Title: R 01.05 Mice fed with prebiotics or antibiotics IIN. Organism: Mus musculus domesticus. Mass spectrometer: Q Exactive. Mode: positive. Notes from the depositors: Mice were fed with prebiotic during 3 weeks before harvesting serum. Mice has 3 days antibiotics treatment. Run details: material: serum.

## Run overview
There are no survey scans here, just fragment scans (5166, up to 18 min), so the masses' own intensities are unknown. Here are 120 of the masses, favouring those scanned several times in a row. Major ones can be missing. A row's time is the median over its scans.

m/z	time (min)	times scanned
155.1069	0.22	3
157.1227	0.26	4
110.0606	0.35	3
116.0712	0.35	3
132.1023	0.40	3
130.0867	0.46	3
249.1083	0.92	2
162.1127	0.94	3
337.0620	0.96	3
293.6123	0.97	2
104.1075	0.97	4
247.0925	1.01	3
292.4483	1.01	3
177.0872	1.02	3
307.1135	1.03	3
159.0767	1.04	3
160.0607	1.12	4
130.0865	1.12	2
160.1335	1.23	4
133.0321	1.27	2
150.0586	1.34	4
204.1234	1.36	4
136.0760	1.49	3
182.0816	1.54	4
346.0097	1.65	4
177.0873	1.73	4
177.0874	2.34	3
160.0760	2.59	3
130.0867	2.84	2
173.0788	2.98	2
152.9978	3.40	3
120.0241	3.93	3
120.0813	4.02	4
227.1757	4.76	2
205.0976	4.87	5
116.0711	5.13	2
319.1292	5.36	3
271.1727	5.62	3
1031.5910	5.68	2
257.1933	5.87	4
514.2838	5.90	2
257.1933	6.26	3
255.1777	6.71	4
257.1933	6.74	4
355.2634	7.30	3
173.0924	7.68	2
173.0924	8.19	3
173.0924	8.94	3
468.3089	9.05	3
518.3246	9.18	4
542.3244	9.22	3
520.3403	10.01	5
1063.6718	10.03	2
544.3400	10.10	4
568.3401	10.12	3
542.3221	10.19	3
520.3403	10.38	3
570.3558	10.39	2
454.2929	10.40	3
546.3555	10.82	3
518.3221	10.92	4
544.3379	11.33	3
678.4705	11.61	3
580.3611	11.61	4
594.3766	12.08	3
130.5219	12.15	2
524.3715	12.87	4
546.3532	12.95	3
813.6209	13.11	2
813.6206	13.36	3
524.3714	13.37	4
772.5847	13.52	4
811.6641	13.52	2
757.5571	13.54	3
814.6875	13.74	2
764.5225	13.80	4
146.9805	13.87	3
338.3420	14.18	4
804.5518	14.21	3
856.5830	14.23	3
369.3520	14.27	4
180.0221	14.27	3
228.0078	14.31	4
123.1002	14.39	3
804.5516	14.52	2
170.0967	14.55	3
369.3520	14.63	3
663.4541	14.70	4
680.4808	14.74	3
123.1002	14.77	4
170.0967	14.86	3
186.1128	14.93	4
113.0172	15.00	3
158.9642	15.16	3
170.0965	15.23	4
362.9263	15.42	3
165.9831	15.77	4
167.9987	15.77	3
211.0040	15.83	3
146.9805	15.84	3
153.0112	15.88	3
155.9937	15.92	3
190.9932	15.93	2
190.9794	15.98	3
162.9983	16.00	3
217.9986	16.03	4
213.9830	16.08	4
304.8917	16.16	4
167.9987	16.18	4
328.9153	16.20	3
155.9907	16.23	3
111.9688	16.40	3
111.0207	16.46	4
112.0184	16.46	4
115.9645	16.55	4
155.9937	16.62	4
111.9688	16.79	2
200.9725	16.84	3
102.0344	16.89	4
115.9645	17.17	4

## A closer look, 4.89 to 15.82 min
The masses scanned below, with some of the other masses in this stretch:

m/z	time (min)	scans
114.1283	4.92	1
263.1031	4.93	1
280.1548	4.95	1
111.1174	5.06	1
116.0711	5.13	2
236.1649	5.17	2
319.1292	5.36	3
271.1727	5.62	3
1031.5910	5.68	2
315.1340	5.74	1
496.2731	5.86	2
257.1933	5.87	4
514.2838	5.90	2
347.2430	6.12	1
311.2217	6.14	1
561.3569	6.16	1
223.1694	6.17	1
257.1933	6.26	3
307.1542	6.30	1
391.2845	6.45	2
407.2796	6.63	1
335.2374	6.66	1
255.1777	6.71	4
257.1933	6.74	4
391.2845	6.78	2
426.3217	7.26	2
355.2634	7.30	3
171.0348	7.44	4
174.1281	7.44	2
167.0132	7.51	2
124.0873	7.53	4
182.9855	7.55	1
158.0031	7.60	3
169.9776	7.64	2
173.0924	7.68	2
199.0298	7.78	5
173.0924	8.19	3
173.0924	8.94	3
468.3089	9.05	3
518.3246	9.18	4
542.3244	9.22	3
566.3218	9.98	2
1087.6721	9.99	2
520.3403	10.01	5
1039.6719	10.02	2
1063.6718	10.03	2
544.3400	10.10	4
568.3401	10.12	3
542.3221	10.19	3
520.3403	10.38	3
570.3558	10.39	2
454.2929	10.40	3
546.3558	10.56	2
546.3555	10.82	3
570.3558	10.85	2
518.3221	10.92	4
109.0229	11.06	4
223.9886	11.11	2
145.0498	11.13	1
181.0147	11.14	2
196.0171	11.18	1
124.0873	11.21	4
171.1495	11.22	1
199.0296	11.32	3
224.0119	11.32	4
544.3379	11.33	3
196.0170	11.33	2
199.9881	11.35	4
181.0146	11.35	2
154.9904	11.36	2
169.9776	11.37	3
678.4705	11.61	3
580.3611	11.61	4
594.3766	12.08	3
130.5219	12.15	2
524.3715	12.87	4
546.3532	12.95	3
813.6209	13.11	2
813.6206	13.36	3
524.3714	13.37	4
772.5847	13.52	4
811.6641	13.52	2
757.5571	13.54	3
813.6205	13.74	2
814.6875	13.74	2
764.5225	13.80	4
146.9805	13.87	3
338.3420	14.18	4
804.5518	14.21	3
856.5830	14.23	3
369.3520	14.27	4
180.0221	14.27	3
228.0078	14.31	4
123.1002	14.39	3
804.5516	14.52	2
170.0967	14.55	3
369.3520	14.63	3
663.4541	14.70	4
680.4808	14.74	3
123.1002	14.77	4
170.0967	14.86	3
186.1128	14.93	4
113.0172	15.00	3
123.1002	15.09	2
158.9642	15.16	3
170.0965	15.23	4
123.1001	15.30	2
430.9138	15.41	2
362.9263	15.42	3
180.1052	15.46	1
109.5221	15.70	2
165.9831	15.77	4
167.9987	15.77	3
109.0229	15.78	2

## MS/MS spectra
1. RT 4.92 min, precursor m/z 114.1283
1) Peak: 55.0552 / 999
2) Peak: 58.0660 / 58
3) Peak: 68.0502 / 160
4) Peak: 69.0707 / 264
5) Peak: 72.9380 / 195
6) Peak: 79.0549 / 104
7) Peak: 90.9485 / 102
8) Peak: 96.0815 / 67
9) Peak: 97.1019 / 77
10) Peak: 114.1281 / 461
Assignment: Ion formula C7H16N+; adduct and structure open. Estimated probability 0.95.
Peak assignments:
55.0552 C4H7+ (loss of C3H9N)
58.0660 C3H8N+ (loss of C4H8)
69.0707 C5H9+ (loss of C2H7N)
97.1019 C7H13+ (loss of NH3)
114.1281 precursor

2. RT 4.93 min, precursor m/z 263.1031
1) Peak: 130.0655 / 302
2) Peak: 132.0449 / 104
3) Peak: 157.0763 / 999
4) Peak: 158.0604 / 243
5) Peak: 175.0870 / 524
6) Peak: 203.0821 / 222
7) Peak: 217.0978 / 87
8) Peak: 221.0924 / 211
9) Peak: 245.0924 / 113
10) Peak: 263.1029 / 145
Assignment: C13H15N2O4+; most likely C13H14N2O4 as [M+H]+. No structure assigned. Estimated probability 0.99. Class: Indoles and derivatives.
Peak assignments:
130.0655 C9H8N+ (loss of C4H7NO4)
132.0449 C8H6NO+ (loss of C5H9NO3)
157.0763 C10H9N2+ (loss of C3H6O4)
158.0604 C10H8NO+ (loss of C3H7NO3)
175.0870 C10H11N2O+ (loss of C3H4O3)
203.0821 C11H11N2O2+ (loss of C2H4O2)
217.0978 C12H13N2O2+ (loss of CH2O2)
221.0924 C11H13N2O3+ (loss of C2H2O)
245.0924 C13H13N2O3+ (loss of H2O)
263.1029 precursor
Candidates for C13H14N2O4 [M+H]+, with the chance of each:
CC(=O)N1C(C(=O)O)CC2(O)c3ccccc3NC12 0.40
2-acetamido-3-(2-oxo-1,3-dihydroindol-3-yl)propanoic acid, CC(=O)NC(CC1C(=O)Nc2ccccc21)C(=O)O 0.16
something else 0.44

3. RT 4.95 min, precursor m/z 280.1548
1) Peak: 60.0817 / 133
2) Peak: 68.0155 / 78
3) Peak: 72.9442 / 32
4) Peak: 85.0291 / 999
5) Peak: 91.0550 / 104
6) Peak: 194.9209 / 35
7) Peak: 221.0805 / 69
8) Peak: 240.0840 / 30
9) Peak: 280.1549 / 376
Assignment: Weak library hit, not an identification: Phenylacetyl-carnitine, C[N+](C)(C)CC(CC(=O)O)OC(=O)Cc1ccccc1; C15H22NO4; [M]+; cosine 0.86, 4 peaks. Ranked ion formulas (unconfirmed): C15H22NO4+ 0.76. If C15H22NO4+: assigned ions: 91.0550 C7H7+, 85.0291 C4H5O2+, 60.0817 C3H10N+.

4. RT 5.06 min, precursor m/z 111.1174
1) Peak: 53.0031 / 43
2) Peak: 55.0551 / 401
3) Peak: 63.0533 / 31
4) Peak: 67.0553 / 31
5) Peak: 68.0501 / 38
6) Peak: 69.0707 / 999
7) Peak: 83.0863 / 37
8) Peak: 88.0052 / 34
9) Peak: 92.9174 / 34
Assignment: Ion formula C8H15+; adduct and structure open. Estimated probability 1.00.
Peak assignments:
55.0551 C4H7+ (loss of C4H8)
69.0707 C5H9+ (loss of C3H6)

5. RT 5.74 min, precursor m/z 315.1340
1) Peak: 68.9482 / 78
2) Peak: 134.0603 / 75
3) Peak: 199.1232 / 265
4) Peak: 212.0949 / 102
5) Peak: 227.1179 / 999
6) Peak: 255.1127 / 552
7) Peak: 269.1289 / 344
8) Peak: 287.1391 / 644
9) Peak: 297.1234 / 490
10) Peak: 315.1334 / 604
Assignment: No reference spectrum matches. Formula: undetermined. Neutral losses: CO to 287.1391, CH2O2 to 269.1289, C2H4O2 to 255.1127.

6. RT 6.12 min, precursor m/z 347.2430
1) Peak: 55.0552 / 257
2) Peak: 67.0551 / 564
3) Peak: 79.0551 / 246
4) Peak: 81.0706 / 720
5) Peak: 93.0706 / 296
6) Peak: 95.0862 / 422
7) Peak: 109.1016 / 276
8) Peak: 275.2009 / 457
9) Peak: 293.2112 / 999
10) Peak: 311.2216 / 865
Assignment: C18H35O6+; most likely C18H34O6 as [M+H]+. No structure assigned. Estimated probability 0.96.
Peak assignments:
55.0552 C4H7+
67.0551 C5H7+
79.0551 C6H7+
81.0706 C6H9+
93.0706 C7H9+
95.0862 C7H11+
109.1016 C8H13+
275.2009 C18H27O2+

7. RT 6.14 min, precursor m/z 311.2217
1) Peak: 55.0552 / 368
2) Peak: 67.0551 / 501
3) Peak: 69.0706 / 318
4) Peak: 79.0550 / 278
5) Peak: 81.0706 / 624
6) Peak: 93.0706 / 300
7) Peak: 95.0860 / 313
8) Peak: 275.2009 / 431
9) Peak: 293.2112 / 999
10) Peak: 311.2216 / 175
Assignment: Comes out with scan 6, and together they fit one molecule, C18H34O6, as [M+H]+ there and [M+H-2H2O]+ here. That would make the ion C18H31O4+.
Peak assignments:
55.0552 C4H7+
67.0551 C5H7+
69.0706 C5H9+
79.0550 C6H7+
81.0706 C6H9+
93.0706 C7H9+
95.0860 C7H11+
275.2009 C18H27O2+ (loss of 2 H2O)
311.2216 precursor

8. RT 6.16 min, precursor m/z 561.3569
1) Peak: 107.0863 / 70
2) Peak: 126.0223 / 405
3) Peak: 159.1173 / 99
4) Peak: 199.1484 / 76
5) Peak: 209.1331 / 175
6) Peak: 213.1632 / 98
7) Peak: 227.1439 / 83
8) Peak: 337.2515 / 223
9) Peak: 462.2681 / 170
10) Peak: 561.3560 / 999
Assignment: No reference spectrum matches. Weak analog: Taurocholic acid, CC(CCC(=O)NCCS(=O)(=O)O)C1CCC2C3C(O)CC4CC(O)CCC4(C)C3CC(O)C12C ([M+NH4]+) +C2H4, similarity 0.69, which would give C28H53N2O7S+. Formula: undetermined. Small ions: 159.1173 C12H15+, 107.0863 C8H11+.

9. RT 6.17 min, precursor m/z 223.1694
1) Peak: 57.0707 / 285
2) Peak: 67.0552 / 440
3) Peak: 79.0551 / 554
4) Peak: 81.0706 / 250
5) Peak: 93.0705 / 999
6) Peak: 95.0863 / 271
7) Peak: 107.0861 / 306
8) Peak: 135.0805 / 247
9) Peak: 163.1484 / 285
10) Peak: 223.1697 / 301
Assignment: C14H23O2+; most likely C14H22O2 as [M+H]+. No structure assigned. Estimated probability 0.76.
Peak assignments:
57.0707 C4H9+ (loss of C10H14O2)
67.0552 C5H7+ (loss of C9H16O2)
79.0551 C6H7+ (loss of C8H16O2)
81.0706 C6H9+ (loss of C8H14O2)
93.0705 C7H9+ (loss of C7H14O2)
95.0863 C7H11+ (loss of C7H12O2)
107.0861 C8H11+ (loss of C6H12O2)
135.0805 C9H11O+ (loss of C5H12O)
163.1484 C12H19+ (loss of C2H4O2)
223.1697 precursor

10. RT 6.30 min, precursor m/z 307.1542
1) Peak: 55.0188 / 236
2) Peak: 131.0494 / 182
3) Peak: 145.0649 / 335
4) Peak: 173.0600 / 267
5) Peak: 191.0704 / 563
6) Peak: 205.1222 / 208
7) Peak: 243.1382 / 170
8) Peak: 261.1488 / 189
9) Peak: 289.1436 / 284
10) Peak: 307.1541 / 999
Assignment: Ion formula C17H23O5+; adduct and structure open. Estimated probability 0.99.
Peak assignments:
55.0188 C3H3O+
131.0494 C9H7O+ (loss of C8H16O4)
145.0649 C10H9O+ (loss of C7H14O4)
173.0600 C11H9O2+ (loss of C6H14O3)
191.0704 C11H11O3+ (loss of C6H12O2)
243.1382 C16H19O2+ (loss of CH2O2 + H2O)
261.1488 C16H21O3+ (loss of CH2O2)
307.1541 precursor

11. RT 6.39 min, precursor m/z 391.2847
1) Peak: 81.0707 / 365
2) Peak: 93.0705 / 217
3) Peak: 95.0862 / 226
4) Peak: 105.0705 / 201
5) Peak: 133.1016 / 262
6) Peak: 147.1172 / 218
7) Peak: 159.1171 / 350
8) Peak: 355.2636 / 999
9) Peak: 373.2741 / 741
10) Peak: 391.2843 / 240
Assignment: C24H39O4+; most likely C24H38O4 as [M+H]+. No structure assigned. Estimated probability 0.80.
Peak assignments:
81.0707 C6H9+
93.0705 C7H9+
95.0862 C7H11+
105.0705 C8H9+
133.1016 C10H13+
147.1172 C11H15+
159.1171 C12H15+
355.2636 C24H35O2+ (loss of 2 H2O)
373.2741 C24H37O3+ (loss of H2O)
391.2843 precursor
Candidates for C24H38O4 [M+H]+, with the chance of each:
CC(CCC(=O)O)C1CCC2C3CC(=O)C4CC(O)CCC4(C)C3CCC12C 0.09
3beta,7beta-Dihydroxychol-5-en-24-oic Acid, CC(CCC(=O)O)C1CCC2C3C(O)C=C4CC(O)CCC4(C)C3CCC12C 0.05
something else 0.86

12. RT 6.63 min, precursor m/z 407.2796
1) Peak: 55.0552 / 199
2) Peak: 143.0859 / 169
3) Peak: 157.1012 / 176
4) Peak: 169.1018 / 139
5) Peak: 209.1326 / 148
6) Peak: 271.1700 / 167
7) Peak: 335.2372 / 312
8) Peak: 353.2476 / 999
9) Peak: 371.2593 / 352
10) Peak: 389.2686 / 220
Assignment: Ion formula C24H39O5+; adduct and structure open.

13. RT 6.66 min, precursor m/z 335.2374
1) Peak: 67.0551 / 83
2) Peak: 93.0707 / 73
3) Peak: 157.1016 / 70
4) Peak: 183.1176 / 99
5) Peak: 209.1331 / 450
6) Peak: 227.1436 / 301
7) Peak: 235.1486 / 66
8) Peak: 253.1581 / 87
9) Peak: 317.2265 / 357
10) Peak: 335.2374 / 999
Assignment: Best ion formula, uncertain: C24H31O+. Possibly formed in the source. Estimated probability 0.85.
Peak assignments:
67.0551 C5H7+
93.0707 C7H9+
157.1016 C12H13+ (loss of C12H18O)
183.1176 C14H15+ (loss of C10H16O)
209.1331 C16H17+ (loss of C8H14O)
227.1436 C16H19O+ (loss of C8H12)
235.1486 C18H19+ (loss of C6H12O)
335.2374 precursor

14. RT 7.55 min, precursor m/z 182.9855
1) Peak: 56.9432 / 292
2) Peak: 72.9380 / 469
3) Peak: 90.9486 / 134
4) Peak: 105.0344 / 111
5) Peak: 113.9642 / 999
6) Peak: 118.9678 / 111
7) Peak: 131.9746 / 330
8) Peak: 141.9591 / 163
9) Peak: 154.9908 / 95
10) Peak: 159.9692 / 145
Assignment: Likely inorganic or metal-containing ion. Estimated probability 0.80.

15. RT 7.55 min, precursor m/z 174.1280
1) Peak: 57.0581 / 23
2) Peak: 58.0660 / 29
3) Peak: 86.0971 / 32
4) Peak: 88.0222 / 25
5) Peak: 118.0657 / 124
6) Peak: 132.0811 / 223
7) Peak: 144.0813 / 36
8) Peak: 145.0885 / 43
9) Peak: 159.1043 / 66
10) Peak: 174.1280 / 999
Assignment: Likely 2,2,4-Trimethyl-1,2-dihydroquinoline, CC1=CC(C)(C)Nc2ccccc21 (C12H15N, [M+H]+). Estimated probability 0.80.
Peak assignments:
58.0660 C3H8N+ (loss of C9H8)
86.0971 C5H12N+ (loss of C7H4)
118.0657 C8H8N+ (loss of C4H8)
132.0811 C9H10N+ (loss of C3H6)
144.0813 C10H10N+ (loss of C2H6)
145.0885 C10H11N+•
159.1043 C11H13N+•
174.1280 precursor
Candidates for C12H15N [M+H]+, with the chance of each:
2,2,4-Trimethyl-1,2-dihydroquinoline, CC1=CC(C)(C)Nc2ccccc21 0.80
something else 0.20

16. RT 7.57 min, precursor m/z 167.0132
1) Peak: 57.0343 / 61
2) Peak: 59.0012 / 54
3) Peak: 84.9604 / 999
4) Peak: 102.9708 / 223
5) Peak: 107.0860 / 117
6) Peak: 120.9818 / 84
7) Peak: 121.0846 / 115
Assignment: Likely inorganic or metal-containing ion. Estimated probability 0.80.

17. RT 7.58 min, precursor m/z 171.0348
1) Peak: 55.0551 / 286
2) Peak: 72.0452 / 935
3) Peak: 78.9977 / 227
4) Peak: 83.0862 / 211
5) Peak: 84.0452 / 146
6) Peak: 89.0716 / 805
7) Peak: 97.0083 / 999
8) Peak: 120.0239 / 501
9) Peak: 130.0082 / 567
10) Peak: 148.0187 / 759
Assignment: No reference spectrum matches. Formula: undetermined. Small ions: 84.0452 C4H6NO+, 55.0551 C4H7+.

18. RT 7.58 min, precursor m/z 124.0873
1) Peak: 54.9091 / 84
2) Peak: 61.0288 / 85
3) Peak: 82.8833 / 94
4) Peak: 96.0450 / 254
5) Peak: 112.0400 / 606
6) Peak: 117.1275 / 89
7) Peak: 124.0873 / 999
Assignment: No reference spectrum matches. Formula: undetermined.

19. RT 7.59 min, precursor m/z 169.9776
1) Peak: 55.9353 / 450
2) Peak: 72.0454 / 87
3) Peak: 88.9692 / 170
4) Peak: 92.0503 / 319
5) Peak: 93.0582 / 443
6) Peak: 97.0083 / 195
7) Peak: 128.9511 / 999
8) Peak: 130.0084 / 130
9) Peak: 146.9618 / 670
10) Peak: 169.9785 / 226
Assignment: Likely inorganic or metal-containing ion. Estimated probability 0.80.

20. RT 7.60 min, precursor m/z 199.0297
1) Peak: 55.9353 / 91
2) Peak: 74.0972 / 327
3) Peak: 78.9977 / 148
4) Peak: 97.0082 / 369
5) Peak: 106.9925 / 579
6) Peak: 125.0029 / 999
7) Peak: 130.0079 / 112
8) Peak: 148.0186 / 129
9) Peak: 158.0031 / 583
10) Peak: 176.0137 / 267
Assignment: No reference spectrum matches. Formula: undetermined.

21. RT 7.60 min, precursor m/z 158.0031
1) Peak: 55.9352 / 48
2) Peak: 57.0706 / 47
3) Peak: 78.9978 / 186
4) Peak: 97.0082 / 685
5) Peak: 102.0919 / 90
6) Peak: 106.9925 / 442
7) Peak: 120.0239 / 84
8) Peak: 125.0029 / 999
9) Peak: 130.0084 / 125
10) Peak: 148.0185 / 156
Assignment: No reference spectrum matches. Formula: undetermined. Neutral losses: CO to 130.0084.

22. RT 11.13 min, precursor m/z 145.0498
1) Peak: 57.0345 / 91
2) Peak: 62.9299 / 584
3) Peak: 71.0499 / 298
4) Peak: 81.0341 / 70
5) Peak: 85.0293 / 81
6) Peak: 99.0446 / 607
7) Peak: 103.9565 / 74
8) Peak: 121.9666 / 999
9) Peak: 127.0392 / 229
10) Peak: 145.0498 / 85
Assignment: Ion formula C6H9O4+; adduct and structure open. Much of the strong signal is not assigned to this ion.

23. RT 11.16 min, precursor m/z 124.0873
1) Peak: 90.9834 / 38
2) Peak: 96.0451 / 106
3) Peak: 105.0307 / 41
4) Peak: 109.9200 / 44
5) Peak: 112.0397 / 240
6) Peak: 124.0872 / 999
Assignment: Best ion formula, uncertain: C6H10N3+. A better scan would help confirm this.

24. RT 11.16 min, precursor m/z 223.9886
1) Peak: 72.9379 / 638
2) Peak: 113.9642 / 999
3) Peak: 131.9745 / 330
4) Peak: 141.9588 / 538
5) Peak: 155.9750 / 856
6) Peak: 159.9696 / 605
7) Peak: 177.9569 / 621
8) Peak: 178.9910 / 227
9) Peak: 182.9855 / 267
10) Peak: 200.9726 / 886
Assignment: Likely inorganic or metal-containing ion. Estimated probability 0.80.

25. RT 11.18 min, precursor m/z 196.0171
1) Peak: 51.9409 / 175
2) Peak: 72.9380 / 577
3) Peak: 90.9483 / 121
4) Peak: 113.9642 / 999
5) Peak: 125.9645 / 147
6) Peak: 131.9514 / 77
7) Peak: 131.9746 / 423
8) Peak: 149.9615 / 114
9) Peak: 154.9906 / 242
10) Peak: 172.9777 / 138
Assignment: Likely inorganic or metal-containing ion. Estimated probability 0.80.

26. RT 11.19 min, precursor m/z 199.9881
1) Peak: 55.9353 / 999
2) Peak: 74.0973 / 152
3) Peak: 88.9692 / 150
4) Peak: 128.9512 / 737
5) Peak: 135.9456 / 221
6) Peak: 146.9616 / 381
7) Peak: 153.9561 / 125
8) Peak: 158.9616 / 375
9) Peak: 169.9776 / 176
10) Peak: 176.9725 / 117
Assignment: Likely inorganic or metal-containing ion. Estimated probability 0.80.

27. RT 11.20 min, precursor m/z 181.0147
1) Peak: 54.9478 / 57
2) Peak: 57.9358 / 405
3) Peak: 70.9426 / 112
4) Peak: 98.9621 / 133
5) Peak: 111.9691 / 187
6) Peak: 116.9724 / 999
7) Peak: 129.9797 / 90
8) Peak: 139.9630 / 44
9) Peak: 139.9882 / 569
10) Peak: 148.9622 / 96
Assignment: Likely inorganic or metal-containing ion. Estimated probability 0.80.

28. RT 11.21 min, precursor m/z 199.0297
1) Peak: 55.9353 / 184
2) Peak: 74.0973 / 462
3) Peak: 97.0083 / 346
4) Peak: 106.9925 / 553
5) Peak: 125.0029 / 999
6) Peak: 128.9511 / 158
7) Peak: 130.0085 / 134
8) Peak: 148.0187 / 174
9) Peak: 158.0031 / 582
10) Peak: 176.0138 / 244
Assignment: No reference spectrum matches. Formula: undetermined.

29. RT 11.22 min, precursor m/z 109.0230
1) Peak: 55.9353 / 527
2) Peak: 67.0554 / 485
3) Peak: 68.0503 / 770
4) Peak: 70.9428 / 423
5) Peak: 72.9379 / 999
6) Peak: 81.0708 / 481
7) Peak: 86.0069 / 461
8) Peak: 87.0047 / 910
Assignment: Likely inorganic or metal-containing ion. A better scan would help confirm this. Estimated probability 0.78.

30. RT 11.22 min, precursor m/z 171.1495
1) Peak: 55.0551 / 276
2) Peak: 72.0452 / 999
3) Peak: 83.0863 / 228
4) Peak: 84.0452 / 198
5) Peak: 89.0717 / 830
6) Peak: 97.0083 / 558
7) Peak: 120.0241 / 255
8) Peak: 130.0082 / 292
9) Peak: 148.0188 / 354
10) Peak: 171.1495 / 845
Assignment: C9H19N2O+; most likely C9H18N2O as [M+H]+. No structure assigned. Estimated probability 0.79.
Peak assignments:
55.0551 C4H7+ (loss of C5H12N2O)
72.0452 C3H6NO+ (loss of C6H13N)
83.0863 C6H11+ (loss of C3H8N2O)
84.0452 C4H6NO+ (loss of C5H13N)
89.0717 C3H9N2O+ (loss of C6H10)
171.1495 precursor
Candidates for C9H18N2O [M+H]+, with the chance of each:
3-Cyclohexyl-1,1-dimethylurea, CN(C)C(=O)NC1CCCCC1 0.43
something else 0.57

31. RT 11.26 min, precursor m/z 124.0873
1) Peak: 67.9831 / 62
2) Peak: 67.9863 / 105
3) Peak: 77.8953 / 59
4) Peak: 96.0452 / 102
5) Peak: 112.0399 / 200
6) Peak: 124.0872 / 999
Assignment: Best ion formula, uncertain: C6H10N3+. A better scan would help confirm this.

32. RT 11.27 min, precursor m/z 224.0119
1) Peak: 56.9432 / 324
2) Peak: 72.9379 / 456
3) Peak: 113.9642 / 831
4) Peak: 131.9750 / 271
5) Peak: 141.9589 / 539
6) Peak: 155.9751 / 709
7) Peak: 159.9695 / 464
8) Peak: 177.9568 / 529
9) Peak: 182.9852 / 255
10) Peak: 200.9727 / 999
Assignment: Likely inorganic or metal-containing ion. Estimated probability 0.80.

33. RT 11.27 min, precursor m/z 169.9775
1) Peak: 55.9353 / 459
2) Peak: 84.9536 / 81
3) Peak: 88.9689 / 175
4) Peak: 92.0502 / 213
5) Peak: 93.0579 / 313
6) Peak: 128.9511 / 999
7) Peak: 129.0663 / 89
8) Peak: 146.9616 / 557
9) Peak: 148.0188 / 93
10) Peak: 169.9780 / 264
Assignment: Likely inorganic or metal-containing ion. Estimated probability 0.80.

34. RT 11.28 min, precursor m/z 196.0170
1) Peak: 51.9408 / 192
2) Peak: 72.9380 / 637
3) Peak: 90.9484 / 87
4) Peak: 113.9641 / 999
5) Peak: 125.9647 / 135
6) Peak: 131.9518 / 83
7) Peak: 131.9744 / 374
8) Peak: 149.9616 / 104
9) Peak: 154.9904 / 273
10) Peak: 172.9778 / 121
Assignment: Likely inorganic or metal-containing ion. Estimated probability 0.80.

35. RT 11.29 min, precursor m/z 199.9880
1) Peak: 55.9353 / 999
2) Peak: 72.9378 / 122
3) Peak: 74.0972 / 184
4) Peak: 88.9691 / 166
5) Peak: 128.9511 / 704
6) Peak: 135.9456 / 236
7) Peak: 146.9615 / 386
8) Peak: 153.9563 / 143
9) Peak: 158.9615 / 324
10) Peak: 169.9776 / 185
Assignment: Likely inorganic or metal-containing ion. Estimated probability 0.80.

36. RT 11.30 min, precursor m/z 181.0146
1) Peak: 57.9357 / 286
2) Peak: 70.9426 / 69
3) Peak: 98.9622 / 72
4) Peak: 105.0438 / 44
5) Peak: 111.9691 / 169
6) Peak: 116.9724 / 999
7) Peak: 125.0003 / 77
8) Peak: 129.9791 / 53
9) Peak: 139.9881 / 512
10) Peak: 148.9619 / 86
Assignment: Likely inorganic or metal-containing ion. Estimated probability 0.80.

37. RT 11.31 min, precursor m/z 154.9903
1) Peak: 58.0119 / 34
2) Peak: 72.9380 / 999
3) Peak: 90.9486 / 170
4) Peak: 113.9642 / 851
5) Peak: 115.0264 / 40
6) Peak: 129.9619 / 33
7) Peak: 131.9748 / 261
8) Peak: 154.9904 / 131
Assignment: Likely inorganic or metal-containing ion. Estimated probability 0.80.

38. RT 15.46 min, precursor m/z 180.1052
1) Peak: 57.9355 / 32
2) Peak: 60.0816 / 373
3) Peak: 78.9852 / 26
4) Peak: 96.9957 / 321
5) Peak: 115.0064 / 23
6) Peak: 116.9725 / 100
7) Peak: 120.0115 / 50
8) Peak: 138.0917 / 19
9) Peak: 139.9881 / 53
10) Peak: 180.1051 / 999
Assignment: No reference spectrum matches. Formula: undetermined. Small ions: 60.0816 C3H10N+.

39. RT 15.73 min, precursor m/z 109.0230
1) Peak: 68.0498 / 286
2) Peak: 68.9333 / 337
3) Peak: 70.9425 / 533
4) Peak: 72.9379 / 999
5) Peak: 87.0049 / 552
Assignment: Likely inorganic or metal-containing ion. A better scan would help confirm this. Estimated probability 0.78.

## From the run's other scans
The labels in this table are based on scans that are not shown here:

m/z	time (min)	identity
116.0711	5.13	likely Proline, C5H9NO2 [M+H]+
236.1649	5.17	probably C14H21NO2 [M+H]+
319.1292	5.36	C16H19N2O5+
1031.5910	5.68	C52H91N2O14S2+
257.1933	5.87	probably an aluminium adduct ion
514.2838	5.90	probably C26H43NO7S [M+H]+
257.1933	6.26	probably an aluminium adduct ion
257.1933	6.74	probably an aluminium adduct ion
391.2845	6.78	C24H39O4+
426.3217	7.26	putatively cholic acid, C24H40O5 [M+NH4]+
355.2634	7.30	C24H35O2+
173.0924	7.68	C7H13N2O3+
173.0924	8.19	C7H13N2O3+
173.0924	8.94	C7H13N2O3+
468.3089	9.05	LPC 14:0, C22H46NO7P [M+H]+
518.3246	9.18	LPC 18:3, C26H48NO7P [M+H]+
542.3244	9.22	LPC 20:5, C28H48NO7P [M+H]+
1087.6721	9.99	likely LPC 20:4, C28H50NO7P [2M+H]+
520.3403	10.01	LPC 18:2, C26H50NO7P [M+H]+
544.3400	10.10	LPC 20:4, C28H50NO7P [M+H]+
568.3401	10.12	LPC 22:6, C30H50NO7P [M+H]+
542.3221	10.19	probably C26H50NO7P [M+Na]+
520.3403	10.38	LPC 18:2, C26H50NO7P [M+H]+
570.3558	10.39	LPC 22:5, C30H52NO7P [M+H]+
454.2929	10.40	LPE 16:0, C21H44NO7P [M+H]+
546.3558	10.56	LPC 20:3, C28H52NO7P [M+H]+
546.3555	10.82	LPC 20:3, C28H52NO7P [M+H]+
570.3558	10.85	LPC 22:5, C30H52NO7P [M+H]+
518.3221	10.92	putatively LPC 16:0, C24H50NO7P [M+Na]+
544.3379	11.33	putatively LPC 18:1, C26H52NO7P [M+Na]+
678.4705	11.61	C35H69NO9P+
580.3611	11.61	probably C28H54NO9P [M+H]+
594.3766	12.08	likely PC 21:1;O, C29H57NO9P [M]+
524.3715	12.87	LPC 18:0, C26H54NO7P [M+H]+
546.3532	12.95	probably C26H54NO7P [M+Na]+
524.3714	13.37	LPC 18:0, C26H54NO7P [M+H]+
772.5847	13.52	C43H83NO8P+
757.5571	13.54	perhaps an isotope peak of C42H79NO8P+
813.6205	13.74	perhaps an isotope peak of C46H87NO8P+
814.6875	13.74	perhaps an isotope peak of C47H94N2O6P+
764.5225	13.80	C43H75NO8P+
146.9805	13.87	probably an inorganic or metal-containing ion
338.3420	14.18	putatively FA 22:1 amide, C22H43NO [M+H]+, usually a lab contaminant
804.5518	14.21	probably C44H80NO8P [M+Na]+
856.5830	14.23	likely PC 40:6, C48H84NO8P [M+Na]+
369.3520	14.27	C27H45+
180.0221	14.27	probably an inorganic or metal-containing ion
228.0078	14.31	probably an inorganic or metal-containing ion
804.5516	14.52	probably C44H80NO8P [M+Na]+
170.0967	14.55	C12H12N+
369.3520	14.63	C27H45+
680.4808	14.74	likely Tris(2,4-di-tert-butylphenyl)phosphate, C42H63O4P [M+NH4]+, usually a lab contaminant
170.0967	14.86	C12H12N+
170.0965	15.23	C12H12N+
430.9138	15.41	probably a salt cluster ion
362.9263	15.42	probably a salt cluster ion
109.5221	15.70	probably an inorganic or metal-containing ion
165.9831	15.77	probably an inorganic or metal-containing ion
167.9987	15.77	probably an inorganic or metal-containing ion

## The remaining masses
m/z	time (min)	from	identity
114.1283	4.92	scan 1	C7H16N+
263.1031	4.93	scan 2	probably C13H14N2O4 [M+H]+
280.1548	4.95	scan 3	unassigned
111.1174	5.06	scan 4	C8H15+
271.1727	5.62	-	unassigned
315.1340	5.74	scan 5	unassigned
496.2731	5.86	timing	probably [M+H-H2O]+ of the molecule that gives 514.2838 (C26H43NO7S)
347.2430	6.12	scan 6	probably C18H34O6 [M+H]+
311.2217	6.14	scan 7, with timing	probably [M+H-2H2O]+ of the molecule that gives 347.2430 (C18H34O6)
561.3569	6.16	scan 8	unassigned
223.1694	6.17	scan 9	probably C14H22O2 [M+H]+
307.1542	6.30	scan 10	C17H23O5+
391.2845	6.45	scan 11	probably C24H38O4 [M+H]+
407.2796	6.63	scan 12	probably C24H39O5+
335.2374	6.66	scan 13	tentatively C24H31O+
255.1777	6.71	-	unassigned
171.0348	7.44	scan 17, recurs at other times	unassigned (perhaps background, or a peak's tail)
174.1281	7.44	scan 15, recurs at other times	likely 2,2,4-Trimethyl-1,2-dihydroquinoline, C12H15N [M+H]+, usually a lab contaminant (perhaps background, or a peak's tail)
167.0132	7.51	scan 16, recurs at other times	probably an inorganic or metal-containing ion (perhaps background, or a peak's tail)
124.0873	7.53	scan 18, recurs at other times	unassigned (perhaps background, or a peak's tail)
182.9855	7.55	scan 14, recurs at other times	probably an inorganic or metal-containing ion (perhaps background, or a peak's tail)
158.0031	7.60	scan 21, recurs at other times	unassigned (perhaps background, or a peak's tail)
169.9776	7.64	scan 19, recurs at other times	probably an inorganic or metal-containing ion (perhaps background, or a peak's tail)
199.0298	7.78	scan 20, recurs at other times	unassigned (perhaps background, or a peak's tail)
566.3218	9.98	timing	probably [M+Na]+ of the molecule that gives 1087.6721 (likely LPC 20:4)
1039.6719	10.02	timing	probably [2M+H]+ of the molecule that gives 520.3403 (LPC 18:2)
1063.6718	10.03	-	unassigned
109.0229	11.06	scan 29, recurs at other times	probably an inorganic or metal-containing ion (perhaps background, or a peak's tail)
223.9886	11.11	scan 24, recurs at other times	probably an inorganic or metal-containing ion (perhaps background, or a peak's tail)
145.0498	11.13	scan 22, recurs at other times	probably C6H9O4+ (the spectrum may be mixed) (perhaps background, or a peak's tail)
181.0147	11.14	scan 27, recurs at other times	probably an inorganic or metal-containing ion (perhaps background, or a peak's tail)
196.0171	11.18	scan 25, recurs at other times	probably an inorganic or metal-containing ion (perhaps background, or a peak's tail)
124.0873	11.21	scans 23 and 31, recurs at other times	tentatively C6H10N3+ (perhaps background, or a peak's tail)
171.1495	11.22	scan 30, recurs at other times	probably C9H18N2O [M+H]+ (perhaps background, or a peak's tail)
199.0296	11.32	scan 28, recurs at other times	unassigned (perhaps background, or a peak's tail)
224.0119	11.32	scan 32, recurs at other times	probably an inorganic or metal-containing ion (perhaps background, or a peak's tail)
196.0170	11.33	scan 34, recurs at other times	probably an inorganic or metal-containing ion (perhaps background, or a peak's tail)
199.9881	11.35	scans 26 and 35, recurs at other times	probably an inorganic or metal-containing ion (perhaps background, or a peak's tail)
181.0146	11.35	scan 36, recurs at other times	probably an inorganic or metal-containing ion (perhaps background, or a peak's tail)
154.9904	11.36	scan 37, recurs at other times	probably an inorganic or metal-containing ion (perhaps background, or a peak's tail)
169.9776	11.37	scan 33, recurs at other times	probably an inorganic or metal-containing ion (perhaps background, or a peak's tail)
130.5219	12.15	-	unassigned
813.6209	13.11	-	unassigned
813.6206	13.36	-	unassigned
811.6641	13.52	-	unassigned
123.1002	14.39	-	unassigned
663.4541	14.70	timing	probably [M+H]+ of the molecule that gives 680.4808 (likely Tris(2,4-di-tert-butylphenyl)phosphate), usually a lab contaminant
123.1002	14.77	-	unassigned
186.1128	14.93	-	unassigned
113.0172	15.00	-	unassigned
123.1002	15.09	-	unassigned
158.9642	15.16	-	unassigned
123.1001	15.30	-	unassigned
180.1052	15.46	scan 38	unassigned
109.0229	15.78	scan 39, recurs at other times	probably an inorganic or metal-containing ion (perhaps background, or a peak's tail)

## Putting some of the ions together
- At 5.90 min, 2 masses probably come from one molecule, C26H43NO7S: 514.2838 [M+H]+ and 496.2731 [M+H-H2O]+.
- At 6.12 min, 2 masses probably come from one molecule, C18H34O6: 347.2430 [M+H]+ and 311.2217 [M+H-2H2O]+.
- At 9.99 min, 2 masses probably come from one molecule, likely LPC 20:4 (C28H50NO7P): 1087.6721 [2M+H]+ and 566.3218 [M+Na]+.
- At 10.01 min, 2 masses probably come from one molecule, LPC 18:2 (C26H50NO7P): 520.3403 [M+H]+ and 1039.6719 [2M+H]+.
- At 14.74 min, 2 masses probably come from one molecule, likely Tris(2,4-di-tert-butylphenyl)phosphate (C42H63O4P), usually a lab contaminant: 680.4808 [M+NH4]+ and 663.4541 [M+H]+.